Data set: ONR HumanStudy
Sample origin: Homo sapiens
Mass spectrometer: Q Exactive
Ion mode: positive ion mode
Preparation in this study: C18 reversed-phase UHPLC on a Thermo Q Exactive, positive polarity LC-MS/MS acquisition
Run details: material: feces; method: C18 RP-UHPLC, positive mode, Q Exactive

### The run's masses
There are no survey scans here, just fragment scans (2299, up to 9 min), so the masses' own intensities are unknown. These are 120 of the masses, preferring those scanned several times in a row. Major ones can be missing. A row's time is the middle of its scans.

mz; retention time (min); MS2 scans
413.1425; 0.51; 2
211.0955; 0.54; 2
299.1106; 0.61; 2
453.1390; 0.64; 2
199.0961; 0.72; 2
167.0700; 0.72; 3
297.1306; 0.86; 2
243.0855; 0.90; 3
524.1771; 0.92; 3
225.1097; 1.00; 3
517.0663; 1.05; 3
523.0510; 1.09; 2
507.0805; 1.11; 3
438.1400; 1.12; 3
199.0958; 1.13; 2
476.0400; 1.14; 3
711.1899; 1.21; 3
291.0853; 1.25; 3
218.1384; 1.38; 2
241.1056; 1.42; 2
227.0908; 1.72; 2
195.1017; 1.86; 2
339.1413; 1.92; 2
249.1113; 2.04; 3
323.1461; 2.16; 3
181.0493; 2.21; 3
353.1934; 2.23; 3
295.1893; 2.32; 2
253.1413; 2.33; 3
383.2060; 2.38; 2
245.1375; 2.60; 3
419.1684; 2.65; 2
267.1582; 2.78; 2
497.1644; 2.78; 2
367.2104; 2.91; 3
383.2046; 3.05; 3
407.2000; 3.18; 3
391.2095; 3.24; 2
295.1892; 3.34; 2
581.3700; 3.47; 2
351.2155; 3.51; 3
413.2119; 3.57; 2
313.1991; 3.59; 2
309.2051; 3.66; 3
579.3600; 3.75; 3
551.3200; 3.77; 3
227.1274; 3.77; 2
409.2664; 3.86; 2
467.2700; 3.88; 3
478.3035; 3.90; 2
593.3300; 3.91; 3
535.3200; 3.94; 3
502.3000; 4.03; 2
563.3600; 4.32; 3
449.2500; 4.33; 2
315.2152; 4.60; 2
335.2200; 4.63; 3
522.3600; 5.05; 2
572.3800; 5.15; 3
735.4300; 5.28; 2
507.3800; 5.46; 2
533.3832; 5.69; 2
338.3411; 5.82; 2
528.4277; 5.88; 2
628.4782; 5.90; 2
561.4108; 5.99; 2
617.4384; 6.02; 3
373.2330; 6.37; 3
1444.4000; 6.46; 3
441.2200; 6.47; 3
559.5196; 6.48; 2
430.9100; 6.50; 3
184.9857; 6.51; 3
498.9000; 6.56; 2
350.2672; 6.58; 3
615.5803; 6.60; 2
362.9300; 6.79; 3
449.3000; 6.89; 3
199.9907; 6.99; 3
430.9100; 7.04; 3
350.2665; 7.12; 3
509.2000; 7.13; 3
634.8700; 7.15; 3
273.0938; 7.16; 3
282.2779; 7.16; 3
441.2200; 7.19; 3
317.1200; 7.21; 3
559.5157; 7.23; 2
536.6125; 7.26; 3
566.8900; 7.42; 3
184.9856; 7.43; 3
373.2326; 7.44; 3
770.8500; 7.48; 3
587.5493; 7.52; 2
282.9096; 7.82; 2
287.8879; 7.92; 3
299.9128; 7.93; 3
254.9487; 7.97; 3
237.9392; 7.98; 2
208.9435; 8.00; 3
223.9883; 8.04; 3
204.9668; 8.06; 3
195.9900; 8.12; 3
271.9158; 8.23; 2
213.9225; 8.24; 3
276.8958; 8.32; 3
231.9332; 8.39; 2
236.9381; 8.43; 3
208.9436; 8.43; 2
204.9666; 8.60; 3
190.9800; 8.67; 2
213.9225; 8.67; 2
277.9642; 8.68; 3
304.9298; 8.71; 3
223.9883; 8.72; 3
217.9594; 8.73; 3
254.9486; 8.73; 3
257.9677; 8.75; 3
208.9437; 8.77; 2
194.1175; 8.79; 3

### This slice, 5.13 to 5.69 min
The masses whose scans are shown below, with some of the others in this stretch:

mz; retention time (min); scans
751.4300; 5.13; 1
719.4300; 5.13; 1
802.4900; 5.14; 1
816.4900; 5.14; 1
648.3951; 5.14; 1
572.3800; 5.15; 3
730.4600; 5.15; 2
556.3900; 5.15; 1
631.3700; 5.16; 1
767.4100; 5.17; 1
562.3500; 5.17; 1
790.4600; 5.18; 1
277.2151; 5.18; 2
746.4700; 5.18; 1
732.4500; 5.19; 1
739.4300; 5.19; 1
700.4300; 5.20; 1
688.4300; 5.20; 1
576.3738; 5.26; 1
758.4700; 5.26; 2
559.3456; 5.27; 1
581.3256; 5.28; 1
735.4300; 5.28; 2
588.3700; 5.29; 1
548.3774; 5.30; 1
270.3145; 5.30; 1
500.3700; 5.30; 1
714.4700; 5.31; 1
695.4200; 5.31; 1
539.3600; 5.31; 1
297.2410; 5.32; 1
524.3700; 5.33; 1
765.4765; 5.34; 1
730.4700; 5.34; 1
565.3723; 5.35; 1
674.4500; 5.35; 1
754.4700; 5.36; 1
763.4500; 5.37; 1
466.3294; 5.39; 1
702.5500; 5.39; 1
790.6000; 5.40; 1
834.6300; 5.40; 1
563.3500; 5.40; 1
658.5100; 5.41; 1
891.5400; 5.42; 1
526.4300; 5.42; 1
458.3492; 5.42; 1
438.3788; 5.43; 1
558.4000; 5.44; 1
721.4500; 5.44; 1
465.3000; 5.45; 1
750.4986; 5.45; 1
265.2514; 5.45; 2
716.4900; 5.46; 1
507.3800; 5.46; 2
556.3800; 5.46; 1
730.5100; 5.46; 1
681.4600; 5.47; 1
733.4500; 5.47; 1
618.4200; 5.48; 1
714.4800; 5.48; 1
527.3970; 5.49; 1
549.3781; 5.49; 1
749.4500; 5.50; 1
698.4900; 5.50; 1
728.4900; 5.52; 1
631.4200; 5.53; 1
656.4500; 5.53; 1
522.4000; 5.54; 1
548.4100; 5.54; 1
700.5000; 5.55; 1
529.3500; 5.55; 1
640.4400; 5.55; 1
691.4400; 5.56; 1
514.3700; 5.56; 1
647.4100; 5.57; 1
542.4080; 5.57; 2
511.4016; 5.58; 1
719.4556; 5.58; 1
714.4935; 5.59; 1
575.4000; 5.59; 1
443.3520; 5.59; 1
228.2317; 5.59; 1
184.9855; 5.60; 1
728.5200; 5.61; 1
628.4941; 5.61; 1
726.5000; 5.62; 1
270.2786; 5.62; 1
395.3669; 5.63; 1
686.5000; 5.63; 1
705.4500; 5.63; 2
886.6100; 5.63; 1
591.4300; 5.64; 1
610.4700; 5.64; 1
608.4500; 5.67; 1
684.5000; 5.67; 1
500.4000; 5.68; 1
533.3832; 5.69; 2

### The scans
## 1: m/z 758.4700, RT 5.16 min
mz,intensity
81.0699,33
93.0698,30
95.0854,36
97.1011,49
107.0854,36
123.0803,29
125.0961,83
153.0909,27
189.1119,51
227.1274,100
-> Best ion formula, uncertain: C39H68NO13+. Another ion of the same compound would help confirm this.
Peak assignments: 227.1274 = C12H19O4+; 189.1119 = C9H17O4+; 107.0854 = C8H11+; 97.1011 = C7H13+; 95.0854 = C7H11+; 93.0698 = C7H9+; 81.0699 = C6H9+

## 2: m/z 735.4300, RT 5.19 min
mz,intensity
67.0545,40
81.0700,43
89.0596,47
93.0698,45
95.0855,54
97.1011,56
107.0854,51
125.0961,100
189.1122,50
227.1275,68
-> Fragments with one fitting formula: 107.0854 C8H11+, 97.1011 C7H13+, 95.0855 C7H11+, 93.0698 C7H9+, 89.0596 C4H9O2+, 81.0700 C6H9+, 67.0545 C5H7+. Ranked ion formulas (unconfirmed): C40H63O12+ 0.25.

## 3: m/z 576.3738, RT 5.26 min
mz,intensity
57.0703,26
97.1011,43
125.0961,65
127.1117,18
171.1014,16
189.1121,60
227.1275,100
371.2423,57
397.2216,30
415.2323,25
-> Best ion formula, uncertain: C29H54NO10+.
Peak assignments: 415.2323 = C21H35O8+; 371.2423 = C20H35O6+; 227.1275 = C12H19O4+; 189.1121 = C9H17O4+; 171.1014 = C9H15O3+; 127.1117 = C8H15O+; 97.1011 = C7H13+; 57.0703 = C4H9+

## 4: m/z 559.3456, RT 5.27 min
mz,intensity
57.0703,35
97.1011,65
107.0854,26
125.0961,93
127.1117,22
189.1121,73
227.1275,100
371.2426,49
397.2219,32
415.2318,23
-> Best ion formula, uncertain: C29H51O10+.
Peak assignments: 415.2318 = C21H35O8+; 397.2219 = C21H33O7+; 371.2426 = C20H35O6+; 227.1275 = C12H19O4+; 189.1121 = C9H17O4+; 127.1117 = C8H15O+; 107.0854 = C8H11+; 97.1011 = C7H13+; 57.0703 = C4H9+

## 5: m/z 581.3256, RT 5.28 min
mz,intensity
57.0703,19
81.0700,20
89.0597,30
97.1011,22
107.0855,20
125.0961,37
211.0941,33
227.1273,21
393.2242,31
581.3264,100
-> Best ion formula, uncertain: C29H50NaO10+.
Peak assignments: 581.3264 = precursor; 227.1273 = C12H19O4+; 211.0941 = C9H16NaO4+; 107.0855 = C8H11+; 97.1011 = C7H13+; 89.0597 = C4H9O2+; 81.0700 = C6H9+; 57.0703 = C4H9+

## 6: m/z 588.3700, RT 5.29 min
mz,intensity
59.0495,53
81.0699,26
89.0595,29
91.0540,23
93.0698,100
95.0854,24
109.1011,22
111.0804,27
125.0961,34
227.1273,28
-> Likely formula C30H50O10 ([M+NH4]+, ion C30H54NO10+). A better scan would help confirm this.
Peak assignments: 227.1273 = C12H19O4+; 111.0804 = C7H11O+; 109.1011 = C8H13+; 95.0854 = C7H11+; 93.0698 = C7H9+; 91.0540 = C7H7+; 89.0595 = C4H9O2+; 81.0699 = C6H9+; 59.0495 = C3H7O+

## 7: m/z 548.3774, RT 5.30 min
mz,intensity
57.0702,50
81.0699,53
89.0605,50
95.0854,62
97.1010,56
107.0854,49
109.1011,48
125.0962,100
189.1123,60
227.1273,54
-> Ion formula C28H54NO9+; adduct and structure open. A better scan would help confirm this.
Peak assignments: 227.1273 = C12H19O4+; 189.1123 = C9H17O4+; 109.1011 = C8H13+; 107.0854 = C8H11+; 97.1010 = C7H13+; 95.0854 = C7H11+; 89.0605 = C4H9O2+; 81.0699 = C6H9+; 57.0702 = C4H9+

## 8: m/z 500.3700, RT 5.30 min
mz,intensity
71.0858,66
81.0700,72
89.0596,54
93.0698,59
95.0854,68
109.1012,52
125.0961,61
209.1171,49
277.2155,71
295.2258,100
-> Fragments with one fitting formula: 109.1012 C8H13+, 95.0854 C7H11+, 93.0698 C7H9+, 89.0596 C4H9O2+, 81.0700 C6H9+, 71.0858 C5H11+. Ranked ion formulas (unconfirmed): C26H50N3O6+ 0.10.

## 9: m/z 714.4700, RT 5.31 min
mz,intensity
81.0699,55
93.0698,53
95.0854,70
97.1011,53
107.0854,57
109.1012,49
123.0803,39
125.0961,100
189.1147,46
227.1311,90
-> Fragments with one fitting formula: 109.1012 C8H13+, 107.0854 C8H11+, 97.1011 C7H13+, 95.0854 C7H11+, 93.0698 C7H9+, 81.0699 C6H9+. Ranked ion formulas (unconfirmed): C38H69NO9P+ 0.19.

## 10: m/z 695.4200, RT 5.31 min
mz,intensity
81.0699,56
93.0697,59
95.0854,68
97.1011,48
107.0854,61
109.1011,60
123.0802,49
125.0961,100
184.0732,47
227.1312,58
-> Fragments with one fitting formula: 109.1011 C8H13+, 107.0854 C8H11+, 97.1011 C7H13+, 95.0854 C7H11+, 93.0697 C7H9+, 81.0699 C6H9+.

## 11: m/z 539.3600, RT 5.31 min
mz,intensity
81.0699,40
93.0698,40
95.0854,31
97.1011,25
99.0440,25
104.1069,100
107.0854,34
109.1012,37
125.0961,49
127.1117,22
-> Best ion formula, uncertain: C30H51O8+. A better scan would help confirm this.
Peak assignments: 127.1117 = C8H15O+; 109.1012 = C8H13+; 107.0854 = C8H11+; 99.0440 = C5H7O2+; 97.1011 = C7H13+; 95.0854 = C7H11+; 93.0698 = C7H9+; 81.0699 = C6H9+

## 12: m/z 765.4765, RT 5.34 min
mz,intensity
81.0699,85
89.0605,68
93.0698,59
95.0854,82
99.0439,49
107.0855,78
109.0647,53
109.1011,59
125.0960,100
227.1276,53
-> Best ion formula, uncertain: C42H69O12+.
Peak assignments: 227.1276 = C12H19O4+; 109.1011 = C8H13+; 109.0647 = C7H9O+; 107.0855 = C8H11+; 99.0439 = C5H7O2+; 95.0854 = C7H11+; 93.0698 = C7H9+; 81.0699 = C6H9+
Structure candidates for C42H68O12 [M+H]+, most likely first: Dinactin, CCC1CC2CCC(O2)C(C)C(=O)OC(C)CC2CCC(O2)C(C)C(=O)OC(CC)CC2CCC(O2)C(C)C(=O)OC(C)CC2CCC(O2)C(C)C(=O)O1: 0.19; not listed: 0.81

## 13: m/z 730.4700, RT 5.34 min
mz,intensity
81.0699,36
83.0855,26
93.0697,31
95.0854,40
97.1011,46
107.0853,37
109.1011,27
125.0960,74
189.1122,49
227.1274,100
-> Fragments with one fitting formula: 109.1011 C8H13+, 107.0853 C8H11+, 97.1011 C7H13+, 95.0854 C7H11+, 93.0697 C7H9+, 83.0855 C6H11+, 81.0699 C6H9+. Ranked ion formulas (unconfirmed): C38H68NO12+ 0.11.

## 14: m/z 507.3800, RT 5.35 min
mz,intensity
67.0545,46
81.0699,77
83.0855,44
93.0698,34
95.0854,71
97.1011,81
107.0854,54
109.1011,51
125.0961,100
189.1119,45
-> Fragments with one fitting formula: 109.1011 C8H13+, 107.0854 C8H11+, 97.1011 C7H13+, 95.0854 C7H11+, 93.0698 C7H9+, 83.0855 C6H11+, 81.0699 C6H9+, 67.0545 C5H7+. Ranked ion formulas (unconfirmed): C29H51N2O5+ 0.17.

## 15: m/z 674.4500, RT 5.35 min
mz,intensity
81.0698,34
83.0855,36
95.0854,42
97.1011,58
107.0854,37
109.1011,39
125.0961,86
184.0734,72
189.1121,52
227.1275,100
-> Fragments with one fitting formula: 109.1011 C8H13+, 107.0854 C8H11+, 97.1011 C7H13+, 95.0854 C7H11+, 83.0855 C6H11+, 81.0698 C6H9+.

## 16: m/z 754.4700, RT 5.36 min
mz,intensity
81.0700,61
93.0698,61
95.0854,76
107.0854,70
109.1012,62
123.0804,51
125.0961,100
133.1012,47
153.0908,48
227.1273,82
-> Best ion formula, uncertain: C40H68NO12+.
Peak assignments: 227.1273 = C12H19O4+; 109.1012 = C8H13+; 107.0854 = C8H11+; 95.0854 = C7H11+; 93.0698 = C7H9+; 81.0700 = C6H9+

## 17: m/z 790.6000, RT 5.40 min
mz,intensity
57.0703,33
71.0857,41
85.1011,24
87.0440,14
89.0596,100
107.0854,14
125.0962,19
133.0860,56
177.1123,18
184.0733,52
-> Fragments with one fitting formula: 107.0854 C8H11+, 89.0596 C4H9O2+, 87.0440 C4H7O2+, 85.1011 C6H13+, 71.0857 C5H11+, 57.0703 C4H9+.

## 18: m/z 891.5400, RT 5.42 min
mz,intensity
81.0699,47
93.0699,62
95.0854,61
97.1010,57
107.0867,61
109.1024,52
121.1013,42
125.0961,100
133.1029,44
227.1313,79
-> Fragments with one fitting formula: 107.0867 C8H11+, 97.1010 C7H13+, 95.0854 C7H11+, 93.0699 C7H9+, 81.0699 C6H9+.

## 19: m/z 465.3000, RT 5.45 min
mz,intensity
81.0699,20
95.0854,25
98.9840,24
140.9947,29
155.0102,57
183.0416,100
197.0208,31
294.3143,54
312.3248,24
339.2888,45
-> Likely formula C23H45O7P ([M+H]+, ion C23H46O7P+).
Peak assignments: 339.2888 = C21H39O3+; 197.0208 = C5H10O6P+; 183.0416 = C5H12O5P+; 155.0102 = C3H8O5P+; 140.9947 = C2H6O5P+; 98.9840 = H4O4P+; 95.0854 = C7H11+; 81.0699 = C6H9+
Structure candidates for C23H45O7P [M+H]+, most likely first: CCCCCCCCC=CCCCCCCCC(=O)OCC(O)COP(=O)(O)OCC: 0.47; CCCCCCCCC=CCCCCCCCC(=O)OCC(O)COP(=O)(OC)OC: 0.04; not listed: 0.49

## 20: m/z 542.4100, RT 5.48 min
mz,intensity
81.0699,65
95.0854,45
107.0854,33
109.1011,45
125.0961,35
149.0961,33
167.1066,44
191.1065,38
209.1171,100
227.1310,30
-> Fragments with one fitting formula: 109.1011 C8H13+, 107.0854 C8H11+, 95.0854 C7H11+, 81.0699 C6H9+.

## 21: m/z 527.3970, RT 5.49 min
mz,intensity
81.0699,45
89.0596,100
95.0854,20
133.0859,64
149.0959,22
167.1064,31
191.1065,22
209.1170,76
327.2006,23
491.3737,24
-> Best ion formula, uncertain: C30H55O7+. Another ion of the same compound would help confirm this.
Peak assignments: 491.3737 = C30H51O5+ (2 H2O lost); 209.1170 = C12H17O3+; 191.1065 = C12H15O2+; 167.1064 = C10H15O2+; 95.0854 = C7H11+; 81.0699 = C6H9+

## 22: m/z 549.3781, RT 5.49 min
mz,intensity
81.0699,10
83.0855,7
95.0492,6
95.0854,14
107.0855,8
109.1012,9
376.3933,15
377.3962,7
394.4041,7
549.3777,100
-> Fragments with one fitting formula: 109.1012 C8H13+, 107.0855 C8H11+, 95.0854 C7H11+, 83.0855 C6H11+, 81.0699 C6H9+.

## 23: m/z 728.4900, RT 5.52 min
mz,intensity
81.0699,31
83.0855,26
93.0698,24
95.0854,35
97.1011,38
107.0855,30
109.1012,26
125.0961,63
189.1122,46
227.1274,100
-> Best ion formula, uncertain: C39H70NO11+.
Peak assignments: 227.1274 = C12H19O4+; 189.1122 = C9H17O4+; 109.1012 = C8H13+; 107.0855 = C8H11+; 97.1011 = C7H13+; 95.0854 = C7H11+; 93.0698 = C7H9+; 83.0855 = C6H11+; 81.0699 = C6H9+

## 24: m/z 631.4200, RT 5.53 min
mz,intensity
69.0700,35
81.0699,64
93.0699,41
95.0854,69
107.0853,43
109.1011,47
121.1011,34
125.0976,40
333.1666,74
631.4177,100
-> Fragments with one fitting formula: 109.1011 C8H13+, 107.0853 C8H11+, 95.0854 C7H11+, 93.0699 C7H9+, 81.0699 C6H9+, 69.0700 C5H9+.

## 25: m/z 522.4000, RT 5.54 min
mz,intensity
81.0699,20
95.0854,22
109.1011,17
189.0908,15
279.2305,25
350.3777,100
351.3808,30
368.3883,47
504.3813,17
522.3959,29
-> Fragments with one fitting formula: 109.1011 C8H13+, 95.0854 C7H11+, 81.0699 C6H9+.

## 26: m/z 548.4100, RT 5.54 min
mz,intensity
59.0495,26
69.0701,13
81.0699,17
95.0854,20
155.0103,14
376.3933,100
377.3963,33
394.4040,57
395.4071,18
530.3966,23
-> Best ion formula, uncertain: C27H59NNaO8+. Another ion of the same compound would help confirm this.
Peak assignments: 394.4040 = C26H52NO+; 95.0854 = C7H11+; 81.0699 = C6H9+; 69.0701 = C5H9+; 59.0495 = C3H7O+

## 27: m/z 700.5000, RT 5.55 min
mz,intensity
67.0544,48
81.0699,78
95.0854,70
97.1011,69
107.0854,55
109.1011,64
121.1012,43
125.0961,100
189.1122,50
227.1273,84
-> Best ion formula, uncertain: C38H70NO10+.
Peak assignments: 227.1273 = C12H19O4+; 189.1122 = C9H17O4+; 109.1011 = C8H13+; 107.0854 = C8H11+; 97.1011 = C7H13+; 95.0854 = C7H11+; 81.0699 = C6H9+; 67.0544 = C5H7+

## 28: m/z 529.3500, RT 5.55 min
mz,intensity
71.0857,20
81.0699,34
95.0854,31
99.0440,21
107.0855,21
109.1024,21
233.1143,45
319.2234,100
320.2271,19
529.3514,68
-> Likely formula C30H50O6 ([M+Na]+, ion C30H50NaO6+).
Peak assignments: 529.3514 = precursor; 319.2234 = C18H32NaO3+; 233.1143 = C12H18NaO3+; 107.0855 = C8H11+; 99.0440 = C5H7O2+; 95.0854 = C7H11+; 81.0699 = C6H9+; 71.0857 = C5H11+

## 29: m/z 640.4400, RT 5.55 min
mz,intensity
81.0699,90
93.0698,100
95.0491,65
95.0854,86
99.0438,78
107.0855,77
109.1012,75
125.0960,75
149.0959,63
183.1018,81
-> Best ion formula, uncertain: C33H63NNaO9+. Another ion of the same compound would help confirm this.
Peak assignments: 183.1018 = C10H15O3+; 109.1012 = C8H13+; 107.0855 = C8H11+; 99.0438 = C5H7O2+; 95.0854 = C7H11+; 95.0491 = C6H7O+; 93.0698 = C7H9+; 81.0699 = C6H9+

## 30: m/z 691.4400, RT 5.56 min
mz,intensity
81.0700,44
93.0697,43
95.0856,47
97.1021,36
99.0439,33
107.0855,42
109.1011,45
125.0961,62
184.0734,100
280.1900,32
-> Fragments with one fitting formula: 109.1011 C8H13+, 107.0855 C8H11+, 97.1021 C7H13+, 95.0856 C7H11+, 93.0697 C7H9+, 81.0700 C6H9+. Ranked ion formulas (unconfirmed): C39H63O10+ 0.23.

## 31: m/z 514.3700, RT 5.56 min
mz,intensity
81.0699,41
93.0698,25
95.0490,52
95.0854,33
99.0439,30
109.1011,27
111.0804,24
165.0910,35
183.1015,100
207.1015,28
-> Fragments with one fitting formula: 109.1011 C8H13+, 95.0854 C7H11+, 93.0698 C7H9+, 81.0699 C6H9+. Ranked ion formulas (unconfirmed): C28H52NO7+ 0.18.

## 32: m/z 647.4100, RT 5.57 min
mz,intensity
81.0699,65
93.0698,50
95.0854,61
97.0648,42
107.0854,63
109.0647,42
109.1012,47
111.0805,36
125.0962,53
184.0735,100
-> Fragments with one fitting formula: 109.1012 C8H13+, 107.0854 C8H11+, 95.0854 C7H11+, 93.0698 C7H9+, 81.0699 C6H9+. Ranked ion formulas (unconfirmed): C44H55O4+ 0.17.

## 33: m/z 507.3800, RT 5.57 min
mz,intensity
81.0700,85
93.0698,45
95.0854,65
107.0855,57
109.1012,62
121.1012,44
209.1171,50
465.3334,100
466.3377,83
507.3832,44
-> Neutral losses: C3H6 to 465.3334. Fragments with one fitting formula: 109.1012 C8H13+, 107.0855 C8H11+, 95.0854 C7H11+, 93.0698 C7H9+, 81.0700 C6H9+. Ranked ion formulas (unconfirmed): C29H51N2O5+ 0.24.

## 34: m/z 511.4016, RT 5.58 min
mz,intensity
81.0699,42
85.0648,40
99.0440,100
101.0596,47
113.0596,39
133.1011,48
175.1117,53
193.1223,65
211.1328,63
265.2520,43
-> Fragments with one fitting formula: 81.0699 C6H9+. Ranked ion formulas (unconfirmed): C30H55O6+ 0.27.

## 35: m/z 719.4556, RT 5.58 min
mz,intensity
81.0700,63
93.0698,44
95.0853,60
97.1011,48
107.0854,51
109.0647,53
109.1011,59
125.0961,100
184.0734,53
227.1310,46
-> Fragments with one fitting formula: 109.1011 C8H13+, 107.0854 C8H11+, 97.1011 C7H13+, 95.0853 C7H11+, 93.0698 C7H9+, 81.0700 C6H9+.

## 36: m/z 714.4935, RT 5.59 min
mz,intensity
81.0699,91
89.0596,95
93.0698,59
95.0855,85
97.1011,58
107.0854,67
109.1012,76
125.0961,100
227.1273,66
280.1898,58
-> Fragments with one fitting formula: 109.1012 C8H13+, 107.0854 C8H11+, 97.1011 C7H13+, 95.0855 C7H11+, 93.0698 C7H9+, 89.0596 C4H9O2+, 81.0699 C6H9+.

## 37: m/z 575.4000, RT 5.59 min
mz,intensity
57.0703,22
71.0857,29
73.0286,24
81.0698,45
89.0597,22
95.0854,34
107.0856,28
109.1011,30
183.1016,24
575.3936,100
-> Fragments with one fitting formula: 109.1011 C8H13+, 107.0856 C8H11+, 95.0854 C7H11+, 89.0597 C4H9O2+, 81.0698 C6H9+, 73.0286 C3H5O2+, 71.0857 C5H11+, 57.0703 C4H9+. Ranked ion formulas (unconfirmed): C28H55N4O8+ 0.11.

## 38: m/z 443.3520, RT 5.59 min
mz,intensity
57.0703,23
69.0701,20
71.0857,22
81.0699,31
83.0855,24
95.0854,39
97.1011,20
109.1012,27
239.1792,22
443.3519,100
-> Ion formula C29H47O3+; adduct and structure open. A better scan would help confirm this.
Peak assignments: 443.3519 = precursor; 239.1792 = C18H23+; 109.1012 = C8H13+; 97.1011 = C7H13+; 95.0854 = C7H11+; 83.0855 = C6H11+; 81.0699 = C6H9+; 71.0857 = C5H11+; 69.0701 = C5H9+; 57.0703 = C4H9+

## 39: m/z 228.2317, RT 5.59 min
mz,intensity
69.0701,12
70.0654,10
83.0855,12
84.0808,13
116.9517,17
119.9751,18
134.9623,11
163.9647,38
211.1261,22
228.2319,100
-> Likely formula C14H29NO ([M+H]+, ion C14H30NO+).

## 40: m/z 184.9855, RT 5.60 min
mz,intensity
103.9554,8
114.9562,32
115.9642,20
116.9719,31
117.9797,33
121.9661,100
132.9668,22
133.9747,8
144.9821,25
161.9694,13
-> Likely inorganic or metal-containing ion.

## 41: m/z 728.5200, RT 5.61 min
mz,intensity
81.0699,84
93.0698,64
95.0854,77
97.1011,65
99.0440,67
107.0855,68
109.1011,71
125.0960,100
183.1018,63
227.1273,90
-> Likely the lipid PC 30:0 (C38H76NO8P, [M+Na]+). Another ion of the same compound would help confirm this.
Peak assignments: 227.1273 = C12H19O4+; 183.1018 = C10H15O3+; 109.1011 = C8H13+; 107.0855 = C8H11+; 99.0440 = C5H7O2+; 97.1011 = C7H13+; 95.0854 = C7H11+; 93.0698 = C7H9+; 81.0699 = C6H9+

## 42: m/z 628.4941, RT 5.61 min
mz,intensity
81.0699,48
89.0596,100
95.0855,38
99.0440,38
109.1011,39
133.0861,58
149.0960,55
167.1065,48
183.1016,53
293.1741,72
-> Likely formula C32H66O10 ([M+NH4]+, ion C32H70NO10+). Likely class: Organooxygen compounds. A better scan would help confirm this.
Peak assignments: 293.1741 = C17H25O4+; 183.1016 = C10H15O3+; 167.1065 = C10H15O2+; 109.1011 = C8H13+; 99.0440 = C5H7O2+; 95.0855 = C7H11+; 89.0596 = C4H9O2+; 81.0699 = C6H9+
Structure candidates for C32H66O10 [M+NH4]+, most likely first: CCCCCCCCCCCCCCOCCOCCOCCOCCOCCOCCOCCOCCOCCO: 0.40; not listed: 0.60

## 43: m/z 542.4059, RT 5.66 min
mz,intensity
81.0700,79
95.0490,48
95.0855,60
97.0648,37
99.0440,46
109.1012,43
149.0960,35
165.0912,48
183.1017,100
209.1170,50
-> Ranked ion formulas (unconfirmed): C30H56NO7+ 0.55. Under C30H56NO7+: fragment formulas: 209.1170 C12H17O3+, 183.1017 C10H15O3+, 165.0912 C10H13O2+, 109.1012 C8H13+, 99.0440 C5H7O2+, 97.0648 C6H9O+, 95.0855 C7H11+, 95.0490 C6H7O+, 81.0700 C6H9+.

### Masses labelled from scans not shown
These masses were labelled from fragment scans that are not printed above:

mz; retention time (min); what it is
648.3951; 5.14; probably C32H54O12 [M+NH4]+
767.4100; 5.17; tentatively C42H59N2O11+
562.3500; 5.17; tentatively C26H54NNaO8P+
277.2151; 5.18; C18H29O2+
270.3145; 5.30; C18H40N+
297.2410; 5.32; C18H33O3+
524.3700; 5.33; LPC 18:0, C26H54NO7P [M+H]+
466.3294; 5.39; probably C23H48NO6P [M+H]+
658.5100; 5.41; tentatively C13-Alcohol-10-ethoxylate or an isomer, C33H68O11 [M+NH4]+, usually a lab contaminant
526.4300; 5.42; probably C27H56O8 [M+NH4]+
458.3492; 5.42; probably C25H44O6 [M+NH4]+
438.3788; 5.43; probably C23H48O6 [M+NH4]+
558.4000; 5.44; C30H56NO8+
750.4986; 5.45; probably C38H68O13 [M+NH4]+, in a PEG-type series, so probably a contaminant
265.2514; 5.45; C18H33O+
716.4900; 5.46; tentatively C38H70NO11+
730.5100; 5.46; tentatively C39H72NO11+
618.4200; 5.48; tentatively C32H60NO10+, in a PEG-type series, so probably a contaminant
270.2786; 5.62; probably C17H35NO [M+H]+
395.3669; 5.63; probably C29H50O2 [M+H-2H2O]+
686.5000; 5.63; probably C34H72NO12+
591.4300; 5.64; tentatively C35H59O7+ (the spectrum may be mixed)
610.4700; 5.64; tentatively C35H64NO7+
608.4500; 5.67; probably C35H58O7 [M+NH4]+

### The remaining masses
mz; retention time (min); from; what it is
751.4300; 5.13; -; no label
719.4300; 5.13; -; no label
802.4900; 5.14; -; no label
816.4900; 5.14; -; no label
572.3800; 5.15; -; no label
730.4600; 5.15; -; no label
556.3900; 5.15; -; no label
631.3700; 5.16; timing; probably [M+H]+ of the molecule that gives 648.3951 (C32H54O12)
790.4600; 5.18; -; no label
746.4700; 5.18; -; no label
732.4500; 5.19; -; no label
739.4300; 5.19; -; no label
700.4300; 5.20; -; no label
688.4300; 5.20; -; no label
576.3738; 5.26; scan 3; tentatively C29H54NO10+
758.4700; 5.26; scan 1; tentatively C39H68NO13+
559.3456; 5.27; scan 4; tentatively C29H51O10+
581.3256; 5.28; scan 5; tentatively C29H50NaO10+
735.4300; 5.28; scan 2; no label
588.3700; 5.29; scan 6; probably C30H50O10 [M+NH4]+
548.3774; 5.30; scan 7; probably C28H54NO9+
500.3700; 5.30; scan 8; no label
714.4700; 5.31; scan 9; no label
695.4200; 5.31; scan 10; no label
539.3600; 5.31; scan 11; tentatively C30H51O8+
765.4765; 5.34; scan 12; tentatively C42H69O12+
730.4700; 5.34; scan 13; no label
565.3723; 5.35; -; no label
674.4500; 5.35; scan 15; no label
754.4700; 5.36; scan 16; tentatively C40H68NO12+
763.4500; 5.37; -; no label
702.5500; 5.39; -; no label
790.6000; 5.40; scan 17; no label
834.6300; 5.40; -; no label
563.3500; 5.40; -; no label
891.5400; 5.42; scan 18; no label
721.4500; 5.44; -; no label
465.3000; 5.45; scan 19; probably C23H45O7P [M+H]+
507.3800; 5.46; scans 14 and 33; no label
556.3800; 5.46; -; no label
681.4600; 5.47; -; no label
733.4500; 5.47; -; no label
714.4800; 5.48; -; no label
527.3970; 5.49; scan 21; tentatively C30H55O7+
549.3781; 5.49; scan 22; no label
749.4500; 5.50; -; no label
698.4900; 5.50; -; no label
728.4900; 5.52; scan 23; tentatively C39H70NO11+
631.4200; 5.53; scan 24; no label
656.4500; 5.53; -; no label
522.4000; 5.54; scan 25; no label
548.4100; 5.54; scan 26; tentatively C27H59NNaO8+
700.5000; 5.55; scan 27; tentatively C38H70NO10+
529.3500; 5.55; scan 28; probably C30H50O6 [M+Na]+
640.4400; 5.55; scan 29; tentatively C33H63NNaO9+
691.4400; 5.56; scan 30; no label
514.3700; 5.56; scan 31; no label
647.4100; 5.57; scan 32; no label
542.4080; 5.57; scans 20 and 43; no label
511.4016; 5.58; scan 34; no label
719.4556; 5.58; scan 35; no label
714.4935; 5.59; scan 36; no label
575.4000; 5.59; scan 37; no label
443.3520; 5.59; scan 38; probably C29H47O3+
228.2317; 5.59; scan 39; probably C14H29NO [M+H]+
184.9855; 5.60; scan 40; probably an inorganic or metal-containing ion
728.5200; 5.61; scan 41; likely PC 30:0, C38H76NO8P [M+Na]+
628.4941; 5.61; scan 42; probably C32H66O10 [M+NH4]+
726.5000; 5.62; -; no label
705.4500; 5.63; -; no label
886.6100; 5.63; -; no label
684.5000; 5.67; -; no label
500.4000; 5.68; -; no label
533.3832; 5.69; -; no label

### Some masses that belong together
- At 5.14 min, 2 masses probably come from one molecule, C32H54O12: 648.3951 [M+NH4]+ and 631.3700 [M+H]+.